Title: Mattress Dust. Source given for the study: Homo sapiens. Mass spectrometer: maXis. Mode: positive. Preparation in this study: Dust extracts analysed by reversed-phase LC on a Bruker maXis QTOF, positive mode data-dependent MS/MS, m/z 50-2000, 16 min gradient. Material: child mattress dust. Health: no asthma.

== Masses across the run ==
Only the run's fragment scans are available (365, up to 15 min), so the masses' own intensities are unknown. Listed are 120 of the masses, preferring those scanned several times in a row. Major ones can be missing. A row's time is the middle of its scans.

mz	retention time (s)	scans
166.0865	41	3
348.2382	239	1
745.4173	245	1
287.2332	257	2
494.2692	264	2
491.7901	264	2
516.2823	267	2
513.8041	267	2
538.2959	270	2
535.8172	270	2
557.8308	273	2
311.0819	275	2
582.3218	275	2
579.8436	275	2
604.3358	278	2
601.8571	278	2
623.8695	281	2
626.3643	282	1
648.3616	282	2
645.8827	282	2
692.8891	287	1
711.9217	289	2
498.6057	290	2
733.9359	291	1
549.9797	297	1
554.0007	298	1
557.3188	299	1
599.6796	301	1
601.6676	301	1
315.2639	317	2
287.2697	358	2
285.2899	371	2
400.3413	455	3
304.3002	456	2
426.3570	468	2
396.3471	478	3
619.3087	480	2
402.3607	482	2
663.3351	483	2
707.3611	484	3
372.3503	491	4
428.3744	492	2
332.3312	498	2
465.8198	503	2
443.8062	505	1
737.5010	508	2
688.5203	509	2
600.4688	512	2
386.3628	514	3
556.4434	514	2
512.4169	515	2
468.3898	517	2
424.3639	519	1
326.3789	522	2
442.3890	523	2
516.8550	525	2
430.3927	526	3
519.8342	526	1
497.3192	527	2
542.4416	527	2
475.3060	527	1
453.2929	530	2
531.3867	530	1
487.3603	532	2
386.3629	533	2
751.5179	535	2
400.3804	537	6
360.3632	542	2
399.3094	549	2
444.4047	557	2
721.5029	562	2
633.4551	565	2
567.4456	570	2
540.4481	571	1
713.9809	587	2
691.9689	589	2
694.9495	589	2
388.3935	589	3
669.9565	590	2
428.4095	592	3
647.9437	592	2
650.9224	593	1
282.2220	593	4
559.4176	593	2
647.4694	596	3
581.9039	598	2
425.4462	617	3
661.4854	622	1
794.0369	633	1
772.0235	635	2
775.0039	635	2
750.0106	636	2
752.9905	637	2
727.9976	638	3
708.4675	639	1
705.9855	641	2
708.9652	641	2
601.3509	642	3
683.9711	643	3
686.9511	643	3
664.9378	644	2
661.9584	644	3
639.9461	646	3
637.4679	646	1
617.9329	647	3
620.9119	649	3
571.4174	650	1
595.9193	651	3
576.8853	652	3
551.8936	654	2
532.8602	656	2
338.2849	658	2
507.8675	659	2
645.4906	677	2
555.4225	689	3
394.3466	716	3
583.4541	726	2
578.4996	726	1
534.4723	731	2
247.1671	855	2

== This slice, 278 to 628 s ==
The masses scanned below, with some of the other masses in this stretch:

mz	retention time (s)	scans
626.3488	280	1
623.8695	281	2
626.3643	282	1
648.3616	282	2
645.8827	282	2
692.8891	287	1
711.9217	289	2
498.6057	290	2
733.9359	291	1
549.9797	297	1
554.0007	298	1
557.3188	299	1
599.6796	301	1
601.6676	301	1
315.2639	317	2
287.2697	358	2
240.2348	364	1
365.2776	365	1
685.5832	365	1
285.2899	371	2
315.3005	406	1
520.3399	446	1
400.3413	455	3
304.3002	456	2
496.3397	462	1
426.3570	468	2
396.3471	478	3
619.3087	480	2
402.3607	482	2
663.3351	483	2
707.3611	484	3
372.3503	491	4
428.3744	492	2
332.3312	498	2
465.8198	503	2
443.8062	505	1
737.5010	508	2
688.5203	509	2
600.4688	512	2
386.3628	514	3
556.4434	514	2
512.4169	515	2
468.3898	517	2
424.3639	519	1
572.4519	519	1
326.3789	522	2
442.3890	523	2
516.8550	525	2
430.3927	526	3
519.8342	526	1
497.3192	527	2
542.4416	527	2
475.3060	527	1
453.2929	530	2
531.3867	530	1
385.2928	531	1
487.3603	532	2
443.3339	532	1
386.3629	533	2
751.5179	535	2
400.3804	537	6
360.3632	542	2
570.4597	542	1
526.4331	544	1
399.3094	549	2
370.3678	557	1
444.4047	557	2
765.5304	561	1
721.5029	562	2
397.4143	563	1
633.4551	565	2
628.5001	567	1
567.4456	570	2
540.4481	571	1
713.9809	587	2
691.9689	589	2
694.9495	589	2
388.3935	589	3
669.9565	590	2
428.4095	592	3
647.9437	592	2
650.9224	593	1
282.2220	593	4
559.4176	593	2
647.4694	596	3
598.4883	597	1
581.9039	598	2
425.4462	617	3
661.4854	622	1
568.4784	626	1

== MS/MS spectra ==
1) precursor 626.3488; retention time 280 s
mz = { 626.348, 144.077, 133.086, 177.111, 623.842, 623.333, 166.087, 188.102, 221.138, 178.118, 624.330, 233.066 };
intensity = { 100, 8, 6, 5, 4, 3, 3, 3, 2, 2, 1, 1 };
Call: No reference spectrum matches. Candidate ion formulas, none certain: C30H53NNaO11+, score 0.16.

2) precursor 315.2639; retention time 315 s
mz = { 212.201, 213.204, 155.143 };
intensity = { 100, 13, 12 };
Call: Tentatively 2-[3-(decanoylamino)propyl-dimethylazaniumyl]acetate, CCCCCCCCCC(=O)NCCC[N+](C)(C)CC(=O)[O-] (C17H34N2O3, [M+H]+).
Structure candidates for C17H34N2O3 [M+H]+, most likely first: 2-[3-(decanoylamino)propyl-dimethylazaniumyl]acetate, CCCCCCCCCC(=O)NCCC[N+](C)(C)CC(=O)[O-], p=0.54; none of these, p=0.46
Annotated peaks: 212.201 = C13H26NO+; 155.143 = C10H19O+

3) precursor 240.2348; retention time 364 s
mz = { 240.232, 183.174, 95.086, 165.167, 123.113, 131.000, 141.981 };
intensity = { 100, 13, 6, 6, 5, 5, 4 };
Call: Tentative composition C15H30NO+. A better scan would help confirm this.

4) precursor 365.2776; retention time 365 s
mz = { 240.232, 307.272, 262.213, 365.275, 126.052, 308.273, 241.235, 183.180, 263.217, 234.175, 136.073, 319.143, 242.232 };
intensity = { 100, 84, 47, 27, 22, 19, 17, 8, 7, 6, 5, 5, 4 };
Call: [M+Na]+ of C19H38N2O3: Lauramidopropyl betaine, CCCCCCCCCCCC(=O)NCCC[N+](C)(C)CC(=O)[O-], or an isomer much like it. Class: Carboxylic acids and derivatives.
Annotated peaks: 365.275 = precursor; 262.213 = C15H29NNaO+; 240.232 = C15H30NO+; 136.073 = C6H11NNaO+; 126.052 = C4H9NNaO2+

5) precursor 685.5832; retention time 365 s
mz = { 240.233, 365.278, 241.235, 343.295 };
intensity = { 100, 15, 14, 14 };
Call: Appears at about the same time as scan 4, and together they fit one molecule, C19H38N2O3, as [M+Na]+ there and [2M+H]+ here. That would make the ion C38H77N4O6+.
Annotated peaks: 343.295 = C19H39N2O3+; 240.233 = C15H30NO+

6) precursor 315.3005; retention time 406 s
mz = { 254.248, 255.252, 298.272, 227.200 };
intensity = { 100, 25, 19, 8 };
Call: Ion C18H39N2O2+, likely [M+H]+ of C18H38N2O2; structure open.
Annotated peaks: 298.272 = C18H36NO2+; 254.248 = C16H32NO+; 227.200 = C14H27O2+

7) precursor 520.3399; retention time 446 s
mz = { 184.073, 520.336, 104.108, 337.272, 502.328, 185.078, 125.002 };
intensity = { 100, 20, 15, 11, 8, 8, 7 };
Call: LPC 18:2, C26H50NO7P, [M+H]+; lysophosphatidylcholine by its class-specific fragments.
Annotated peaks: 520.336 = precursor; 502.328 = C26H49NO6P+; 337.272 = C21H37O3+; 184.073 = C5H15NO4P+; 104.108 = C5H14NO+

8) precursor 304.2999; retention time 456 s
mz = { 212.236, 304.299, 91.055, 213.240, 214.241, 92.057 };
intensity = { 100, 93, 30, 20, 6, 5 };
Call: [M]+ of C21H38N: Benzododecinium, CCCCCCCCCCCC[N+](C)(C)Cc1ccccc1, or an isomer much like it. Class: Benzene and substituted derivatives.
Annotated peaks: 304.299 = precursor; 212.236 = C14H30N+; 91.055 = C7H7+

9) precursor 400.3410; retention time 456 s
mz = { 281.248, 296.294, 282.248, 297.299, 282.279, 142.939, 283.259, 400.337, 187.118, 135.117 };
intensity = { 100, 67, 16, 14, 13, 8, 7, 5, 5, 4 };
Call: The ion is C23H46NO4+.
Annotated peaks: 400.337 = precursor; 296.294 = C19H38NO+; 282.279 = C18H36NO+; 281.248 = C18H33O2+; 135.117 = C10H15+

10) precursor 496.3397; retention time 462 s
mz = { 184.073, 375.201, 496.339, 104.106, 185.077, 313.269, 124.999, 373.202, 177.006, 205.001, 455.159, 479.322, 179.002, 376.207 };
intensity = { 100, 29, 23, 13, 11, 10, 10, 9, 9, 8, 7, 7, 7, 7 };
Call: Fragments are those of a lysophosphatidylcholine. Mass fits LPC 16:0, C24H50NO7P, as [M+H]+.
Annotated peaks: 496.339 = precursor; 124.999 = C2H6O4P+; 104.106 = C5H14NO+

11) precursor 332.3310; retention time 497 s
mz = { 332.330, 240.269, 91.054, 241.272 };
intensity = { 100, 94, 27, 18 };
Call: [M]+ of C23H42N: Benzyl-dimethyl-tetradecylammonium, CCCCCCCCCCCCCC[N+](C)(C)Cc1ccccc1, or an isomer much like it.
Annotated peaks: 332.330 = precursor; 240.269 = C16H34N+; 91.054 = C7H7+

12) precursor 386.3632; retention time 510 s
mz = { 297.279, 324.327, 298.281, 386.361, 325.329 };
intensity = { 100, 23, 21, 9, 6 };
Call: The ion is C23H48NO3+. Class: Fatty Acyls.
Annotated peaks: 386.361 = precursor; 324.327 = C21H42NO+; 297.279 = C19H37O2+

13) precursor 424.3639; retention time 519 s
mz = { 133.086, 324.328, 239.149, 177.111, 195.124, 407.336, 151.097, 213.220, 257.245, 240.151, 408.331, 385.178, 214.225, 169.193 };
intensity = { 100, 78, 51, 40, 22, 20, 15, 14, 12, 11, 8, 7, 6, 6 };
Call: The ion is C22H50NO6+. Class: Organooxygen compounds.
Annotated peaks: 408.331 = C21H46NO6+; 407.336 = C22H47O6+; 324.328 = C21H42NO+; 239.149 = C10H23O6+; 213.220 = C14H29O+; 195.124 = C8H19O5+; 151.097 = C6H15O4+

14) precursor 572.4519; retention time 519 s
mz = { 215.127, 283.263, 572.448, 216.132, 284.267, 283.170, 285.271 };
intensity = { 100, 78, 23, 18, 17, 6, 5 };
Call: Tentative composition C32H62NO7+.
Structure candidates for C32H62NO7 [M]+, most likely first: CCCCCCCCCCCCCCCC(=O)OCC[N+](C)(CCO)CCOC(=O)CCCCCCCC(=O)O (in silico), p=0.14; none of these, p=0.86
Annotated peaks: 572.448 = precursor; 283.263 = C18H35O2+; 283.170 = C19H23O2+; 215.127 = C11H19O4+

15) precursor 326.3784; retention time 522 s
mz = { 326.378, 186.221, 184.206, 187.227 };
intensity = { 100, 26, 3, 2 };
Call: [M]+ of C22H48N: Didecyl-dimethylammonium, CCCCCCCCCC[N+](C)(C)CCCCCCCCCC, or an isomer much like it. Class: Organonitrogen compounds.
Annotated peaks: 326.378 = precursor; 186.221 = C12H28N+; 184.206 = C12H26N+

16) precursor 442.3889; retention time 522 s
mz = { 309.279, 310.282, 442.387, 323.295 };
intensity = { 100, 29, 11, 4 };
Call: Tentative composition C26H52NO4+. A better scan would help confirm this.
Annotated peaks: 442.387 = precursor; 323.295 = C21H39O2+; 309.279 = C20H37O2+

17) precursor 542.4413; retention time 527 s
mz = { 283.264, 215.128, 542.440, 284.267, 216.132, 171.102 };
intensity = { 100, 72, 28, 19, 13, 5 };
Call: Tentative composition C31H60NO6+.
Structure candidates for C31H60NO6 [M]+, most likely first: CCCCCCCCCCCCCCCC(=O)OCC[N+](C)(C)CCOC(=O)CCCCCCCC(=O)O (in silico), p=0.15; none of these, p=0.85
Annotated peaks: 542.440 = precursor; 283.264 = C18H35O2+; 215.128 = C11H19O4+; 171.102 = C9H15O3+

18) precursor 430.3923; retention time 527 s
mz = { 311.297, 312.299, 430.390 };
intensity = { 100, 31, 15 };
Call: [M]+ of C25H52NO4; a weak lead is bis(2-hydroxyethyl)-methyl-(2-octadecanoyloxyethyl)azanium, CCCCCCCCCCCCCCCCCC(=O)OCC[N+](C)(CCO)CCO or something close to it.
Annotated peaks: 430.390 = precursor; 311.297 = C20H39O2+

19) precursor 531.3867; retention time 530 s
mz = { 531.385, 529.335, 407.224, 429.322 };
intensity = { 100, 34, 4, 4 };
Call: Tentative composition C27H56NaO8+. Another ion of the same compound would help confirm this.

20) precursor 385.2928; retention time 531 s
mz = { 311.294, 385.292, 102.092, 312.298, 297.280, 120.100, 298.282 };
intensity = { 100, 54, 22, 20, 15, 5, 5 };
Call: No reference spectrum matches. No formula scored well. Precursor loses C2H2O3 to 311.294. Small ions: 120.100 C5H14NO2+.

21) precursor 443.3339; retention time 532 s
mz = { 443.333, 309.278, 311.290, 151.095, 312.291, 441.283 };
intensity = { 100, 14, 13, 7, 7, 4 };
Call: Tentative composition C23H48NaO6+. Another ion of the same compound would help confirm this.

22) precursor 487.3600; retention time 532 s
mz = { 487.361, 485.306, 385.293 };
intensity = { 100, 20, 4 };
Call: Tentative composition C25H52NaO7+. Another ion of the same compound would help confirm this.

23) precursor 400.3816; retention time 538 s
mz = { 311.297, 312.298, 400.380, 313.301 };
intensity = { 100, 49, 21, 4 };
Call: [M]+ of C24H50NO3; a weak lead is 2-hydroxyethyl-dimethyl-(2-octadecanoyloxyethyl)azanium, CCCCCCCCCCCCCCCCCC(=O)OCC[N+](C)(C)CCO or something close to it.
Annotated peaks: 400.380 = precursor; 311.297 = C20H39O2+

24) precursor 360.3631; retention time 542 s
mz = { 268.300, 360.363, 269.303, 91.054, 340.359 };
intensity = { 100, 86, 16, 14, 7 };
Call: Likely Cetalkonium, CCCCCCCCCCCCCCCC[N+](C)(C)Cc1ccccc1 or a close isomer (C25H46N, [M]+).
Annotated peaks: 360.363 = precursor; 268.300 = C18H38N+; 91.054 = C7H7+

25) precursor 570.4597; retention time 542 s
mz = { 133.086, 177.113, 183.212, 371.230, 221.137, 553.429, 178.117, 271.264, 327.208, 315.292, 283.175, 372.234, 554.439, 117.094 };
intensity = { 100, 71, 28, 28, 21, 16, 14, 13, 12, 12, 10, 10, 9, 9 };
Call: Ion C29H64NO9+, likely [M+NH4]+ of C29H60O9; structure open. Class: Organooxygen compounds.
Structure candidates for C29H60O9 [M+NH4]+, most likely first: CCCCCCCCCCCCCOCCOCCOCCOCCOCCOCCOCCOCCO, p=0.28; CC(C)CCCCCCCCCCOCCOCCOCCOCCOCCOCCOCCOCCO, p=0.10; none of these, p=0.62
Annotated peaks: 553.429 = C29H61O9+; 371.230 = C16H35O9+; 283.175 = C12H27O7+; 271.264 = C17H35O2+; 183.212 = C13H27+

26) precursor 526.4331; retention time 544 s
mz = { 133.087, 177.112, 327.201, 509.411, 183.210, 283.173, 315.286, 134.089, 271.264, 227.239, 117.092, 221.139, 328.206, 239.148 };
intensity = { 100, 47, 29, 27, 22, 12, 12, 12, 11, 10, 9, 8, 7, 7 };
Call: Ion C27H60NO8+, likely [M+NH4]+ of C27H56O8; structure open. Class: Organooxygen compounds.
Structure candidates for C27H56O8 [M+NH4]+, most likely first: CCCCCCCCCCCCCOCCOCCOCCOCCOCCOCCOCCO, p=0.23; CC(C)CCCCCCCCCCOCCOCCOCCOCCOCCOCCOCCO, p=0.15; none of these, p=0.62
Annotated peaks: 327.201 = C14H31O8+; 283.173 = C12H27O7+; 271.264 = C17H35O2+; 239.148 = C10H23O6+; 227.239 = C15H31O+; 183.210 = C13H27+; 117.092 = C6H13O2+

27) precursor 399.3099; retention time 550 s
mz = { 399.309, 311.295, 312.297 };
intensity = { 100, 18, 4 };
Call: [M+Na]+ of C21H44O5; a weak lead is 2-[2-[2-(2-tridecan-7-yloxyethoxy)ethoxy]ethoxy]ethanol, CCCCCCC(CCCCCC)OCCOCCOCCOCCO or something close to it. Class: Organooxygen compounds. Another ion of the same compound would help confirm this.
Annotated peaks: 399.309 = precursor; 311.295 = C20H39O2+

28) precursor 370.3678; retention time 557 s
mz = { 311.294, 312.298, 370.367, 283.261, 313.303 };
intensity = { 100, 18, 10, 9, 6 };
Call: Likely Choline stearate, CCCCCCCCCCCCCCCCCC(=O)OCC[N+](C)(C)C or a close isomer (C23H48NO2, [M]+). Class: Organonitrogen compounds.
Annotated peaks: 370.367 = precursor; 311.294 = C20H39O2+; 283.261 = C18H35O2+

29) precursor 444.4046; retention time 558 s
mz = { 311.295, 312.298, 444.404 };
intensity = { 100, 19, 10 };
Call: Tentative composition C26H54NO4+.
Structure candidates for C26H54NO4 [M]+, most likely first: CCCCCCCCCCCCCCCCCC(=O)OCC[N+](C)(C)CCOCCO (in silico), p=0.11; none of these, p=0.89
Annotated peaks: 444.404 = precursor; 311.295 = C20H39O2+

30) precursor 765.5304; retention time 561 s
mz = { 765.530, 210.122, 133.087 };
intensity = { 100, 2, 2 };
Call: Tentative composition C38H78NaO13+. Another ion of the same compound would help confirm this.

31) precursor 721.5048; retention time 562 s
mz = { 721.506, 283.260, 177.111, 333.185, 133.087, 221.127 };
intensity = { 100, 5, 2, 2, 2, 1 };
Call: Ion C36H74NaO12+, likely [M+Na]+ of C36H74O12; structure open. Another ion of the same compound would help confirm this.
Annotated peaks: 721.506 = precursor; 283.260 = C18H35O2+

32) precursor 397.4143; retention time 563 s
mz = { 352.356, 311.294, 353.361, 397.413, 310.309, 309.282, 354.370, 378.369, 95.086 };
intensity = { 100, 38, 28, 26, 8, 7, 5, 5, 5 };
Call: Ion C25H53N2O+, likely [M+H]+ of C25H52N2O; structure open. Class: Fatty Acyls.
Structure candidates for C25H52N2O [M+H]+, most likely first: N-[3-(dimethylamino)propyl]icosanamide, CCCCCCCCCCCCCCCCCCCC(=O)NCCCN(C)C, p=0.48; none of these, p=0.52
Annotated peaks: 397.413 = precursor; 354.370 = C23H48NO+; 352.356 = C23H46NO+; 310.309 = C20H40NO+; 95.086 = C7H11+

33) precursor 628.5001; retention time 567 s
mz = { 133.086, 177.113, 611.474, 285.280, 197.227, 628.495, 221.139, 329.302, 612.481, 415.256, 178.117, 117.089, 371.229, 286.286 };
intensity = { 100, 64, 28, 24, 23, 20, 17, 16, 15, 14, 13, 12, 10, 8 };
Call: Ion C32H70NO10+, likely [M+NH4]+ of C32H66O10; structure open. Class: Organooxygen compounds.
Structure candidates for C32H66O10 [M+NH4]+, most likely first: CCCCCCCCCCCCCCOCCOCCOCCOCCOCCOCCOCCOCCOCCO, p=0.49; none of these, p=0.51
Annotated peaks: 628.495 = precursor; 611.474 = C32H67O10+; 415.256 = C18H39O10+; 371.229 = C16H35O9+; 329.302 = C20H41O3+; 285.280 = C18H37O2+; 197.227 = C14H29+

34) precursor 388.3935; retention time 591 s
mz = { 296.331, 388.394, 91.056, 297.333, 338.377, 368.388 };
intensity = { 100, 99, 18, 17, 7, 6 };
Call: [M]+ of C27H50N: N-Benzyldimethylstearyl ammonium, CCCCCCCCCCCCCCCCCC[N+](C)(C)Cc1ccccc1, or an isomer much like it. Class: Benzene and substituted derivatives.
Annotated peaks: 388.394 = precursor; 338.377 = C23H48N+; 296.331 = C20H42N+; 91.056 = C7H7+

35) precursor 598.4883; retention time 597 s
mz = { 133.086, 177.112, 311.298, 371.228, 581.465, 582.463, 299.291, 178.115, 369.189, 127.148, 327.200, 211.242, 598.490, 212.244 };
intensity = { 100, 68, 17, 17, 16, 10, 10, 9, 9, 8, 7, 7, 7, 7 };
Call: Ion C31H68NO9+, likely [M+NH4]+ of C31H64O9; structure open. Class: Organooxygen compounds.
Structure candidates for C31H64O9 [M+NH4]+, most likely first: CCCCCCCCCCCCCCCOCCOCCOCCOCCOCCOCCOCCOCCO, p=0.39; CC(C)CCCC(C)CCCC(C)CCOCCOCCOCCOCCOCCOCCOCCOCCO, p=0.05; none of these, p=0.56
Annotated peaks: 598.490 = precursor; 582.463 = C30H64NO9+; 581.465 = C31H65O9+; 371.228 = C16H35O9+; 327.200 = C14H31O8+; 311.298 = C20H39O2+; 299.291 = C19H39O2+; 211.242 = C15H31+; 127.148 = C9H19+

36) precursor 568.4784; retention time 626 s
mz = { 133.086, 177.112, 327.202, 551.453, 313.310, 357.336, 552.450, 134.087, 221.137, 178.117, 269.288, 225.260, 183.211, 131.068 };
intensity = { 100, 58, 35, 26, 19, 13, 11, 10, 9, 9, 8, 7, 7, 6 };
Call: Ion C30H66NO8+, likely [M+NH4]+ of C30H62O8; structure open. Class: Organooxygen compounds.
Structure candidates for C30H62O8 [M+NH4]+, most likely first: CCCCCCCCCCCCCCCCOCCOCCOCCOCCOCCOCCOCCO, p=0.48; none of these, p=0.52
Annotated peaks: 552.450 = C29H62NO8+; 551.453 = C30H63O8+; 327.202 = C14H31O8+; 225.260 = C16H33+; 183.211 = C13H27+

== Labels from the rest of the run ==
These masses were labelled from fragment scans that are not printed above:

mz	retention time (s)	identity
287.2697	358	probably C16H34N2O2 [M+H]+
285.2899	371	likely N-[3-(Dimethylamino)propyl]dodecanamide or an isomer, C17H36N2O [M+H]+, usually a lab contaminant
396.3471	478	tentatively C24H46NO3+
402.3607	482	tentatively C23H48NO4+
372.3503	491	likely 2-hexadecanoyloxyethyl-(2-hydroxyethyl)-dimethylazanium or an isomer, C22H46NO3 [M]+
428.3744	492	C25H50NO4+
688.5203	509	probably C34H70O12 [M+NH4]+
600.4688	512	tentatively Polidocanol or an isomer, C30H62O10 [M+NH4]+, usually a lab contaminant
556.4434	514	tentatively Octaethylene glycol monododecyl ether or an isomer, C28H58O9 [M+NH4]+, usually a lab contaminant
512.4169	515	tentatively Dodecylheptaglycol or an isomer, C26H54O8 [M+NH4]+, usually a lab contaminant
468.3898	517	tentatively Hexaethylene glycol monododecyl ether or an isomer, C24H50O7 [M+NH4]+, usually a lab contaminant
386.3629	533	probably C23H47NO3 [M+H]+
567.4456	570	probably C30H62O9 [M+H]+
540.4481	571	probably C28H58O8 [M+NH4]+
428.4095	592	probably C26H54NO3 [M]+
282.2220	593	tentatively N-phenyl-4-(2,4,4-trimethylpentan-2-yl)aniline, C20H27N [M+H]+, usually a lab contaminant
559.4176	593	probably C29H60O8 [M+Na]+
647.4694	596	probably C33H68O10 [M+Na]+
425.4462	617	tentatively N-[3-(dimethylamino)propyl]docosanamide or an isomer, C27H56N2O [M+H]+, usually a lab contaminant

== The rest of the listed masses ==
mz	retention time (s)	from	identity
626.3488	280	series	likely a PEG-type polymer or detergent, in a series 44.026 Da apart in neutral mass
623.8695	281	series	likely a PEG-type polymer or detergent, in a series 44.026 Da apart in neutral mass
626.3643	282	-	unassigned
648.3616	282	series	likely a PEG-type polymer or detergent, in a series 44.026 Da apart in neutral mass
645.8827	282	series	likely a PEG-type polymer or detergent, in a series 44.026 Da apart in neutral mass
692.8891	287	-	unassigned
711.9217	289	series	likely a PEG-type polymer or detergent, in a series 44.026 Da apart in neutral mass
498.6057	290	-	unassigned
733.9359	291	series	likely a PEG-type polymer or detergent, in a series 44.026 Da apart in neutral mass
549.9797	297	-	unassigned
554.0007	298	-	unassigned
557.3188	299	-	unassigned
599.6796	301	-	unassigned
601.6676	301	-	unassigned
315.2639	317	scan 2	tentatively 2-[3-(decanoylamino)propyl-dimethylazaniumyl]acetate, C17H34N2O3 [M+H]+, usually a lab contaminant
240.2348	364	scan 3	tentatively C15H30NO+
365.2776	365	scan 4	Lauramidopropyl betaine or an isomer, C19H38N2O3 [M+Na]+, usually a lab contaminant
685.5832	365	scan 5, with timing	probably [2M+H]+ of the molecule that gives 365.2776 (Lauramidopropyl betaine or an isomer), usually a lab contaminant
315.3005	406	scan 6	probably C18H38N2O2 [M+H]+
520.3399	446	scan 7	LPC 18:2, C26H50NO7P [M+H]+
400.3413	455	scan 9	C23H46NO4+
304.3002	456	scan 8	Benzododecinium or an isomer, C21H38N [M]+, usually a lab contaminant
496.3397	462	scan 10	LPC 16:0, C24H50NO7P [M+H]+
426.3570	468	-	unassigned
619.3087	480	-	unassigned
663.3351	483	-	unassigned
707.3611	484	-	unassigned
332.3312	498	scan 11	Benzyl-dimethyl-tetradecylammonium or an isomer, C23H42N [M]+, usually a lab contaminant
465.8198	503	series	likely a PEG-type polymer or detergent, in a series 44.026 Da apart in neutral mass
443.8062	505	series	likely a PEG-type polymer or detergent, in a series 44.026 Da apart in neutral mass
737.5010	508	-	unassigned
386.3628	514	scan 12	C23H48NO3+
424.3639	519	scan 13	C22H50NO6+, in a PEG-type series, so probably a contaminant
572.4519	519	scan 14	tentatively C32H62NO7+
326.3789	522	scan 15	Didecyl-dimethylammonium or an isomer, C22H48N [M]+, usually a lab contaminant
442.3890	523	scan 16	tentatively C26H52NO4+
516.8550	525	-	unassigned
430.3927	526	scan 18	tentatively bis(2-hydroxyethyl)-methyl-(2-octadecanoyloxyethyl)azanium or an isomer, C25H52NO4 [M]+, usually a lab contaminant
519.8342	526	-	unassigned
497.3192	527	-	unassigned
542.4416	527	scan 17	tentatively C31H60NO6+
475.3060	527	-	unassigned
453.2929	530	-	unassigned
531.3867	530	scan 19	tentatively C27H56NaO8+
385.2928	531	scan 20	unassigned
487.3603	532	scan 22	tentatively C25H52NaO7+
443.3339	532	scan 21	tentatively C23H48NaO6+
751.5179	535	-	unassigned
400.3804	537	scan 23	tentatively 2-hydroxyethyl-dimethyl-(2-octadecanoyloxyethyl)azanium or an isomer, C24H50NO3 [M]+, usually a lab contaminant
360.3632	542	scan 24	likely Cetalkonium or an isomer, C25H46N [M]+, usually a lab contaminant
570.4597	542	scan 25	probably C29H60O9 [M+NH4]+
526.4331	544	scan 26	probably C27H56O8 [M+NH4]+
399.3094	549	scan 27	tentatively 2-[2-[2-(2-tridecan-7-yloxyethoxy)ethoxy]ethoxy]ethanol or an isomer, C21H44O5 [M+Na]+, usually a lab contaminant
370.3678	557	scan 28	likely Choline stearate or an isomer, C23H48NO2 [M]+
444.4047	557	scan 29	tentatively C26H54NO4+
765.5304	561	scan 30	tentatively C38H78NaO13+
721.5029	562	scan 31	probably C36H74O12 [M+Na]+
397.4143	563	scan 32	probably C25H52N2O [M+H]+
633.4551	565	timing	probably [M+Na]+ of the molecule that gives 628.5001 (C32H66O10)
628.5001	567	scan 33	probably C32H66O10 [M+NH4]+
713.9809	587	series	likely a PEG-type polymer or detergent, in a series 44.026 Da apart in neutral mass
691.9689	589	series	likely a PEG-type polymer or detergent, in a series 44.026 Da apart in neutral mass
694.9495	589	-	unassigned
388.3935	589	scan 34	N-Benzyldimethylstearyl ammonium or an isomer, C27H50N [M]+, usually a lab contaminant
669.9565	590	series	likely a PEG-type polymer or detergent, in a series 44.026 Da apart in neutral mass
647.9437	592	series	likely a PEG-type polymer or detergent, in a series 44.026 Da apart in neutral mass
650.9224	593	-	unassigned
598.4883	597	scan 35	probably C31H64O9 [M+NH4]+
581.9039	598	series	likely a PEG-type polymer or detergent, in a series 44.026 Da apart in neutral mass
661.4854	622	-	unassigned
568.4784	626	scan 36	probably C30H62O8 [M+NH4]+

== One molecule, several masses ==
- At 365 s, 2 masses probably come from one molecule, Lauramidopropyl betaine or an isomer (C19H38N2O3), usually a lab contaminant: 365.2776 [M+Na]+ and 685.5832 [2M+H]+.
- At 567 s, 2 masses probably come from one molecule, C32H66O10: 628.5001 [M+NH4]+ and 633.4551 [M+Na]+.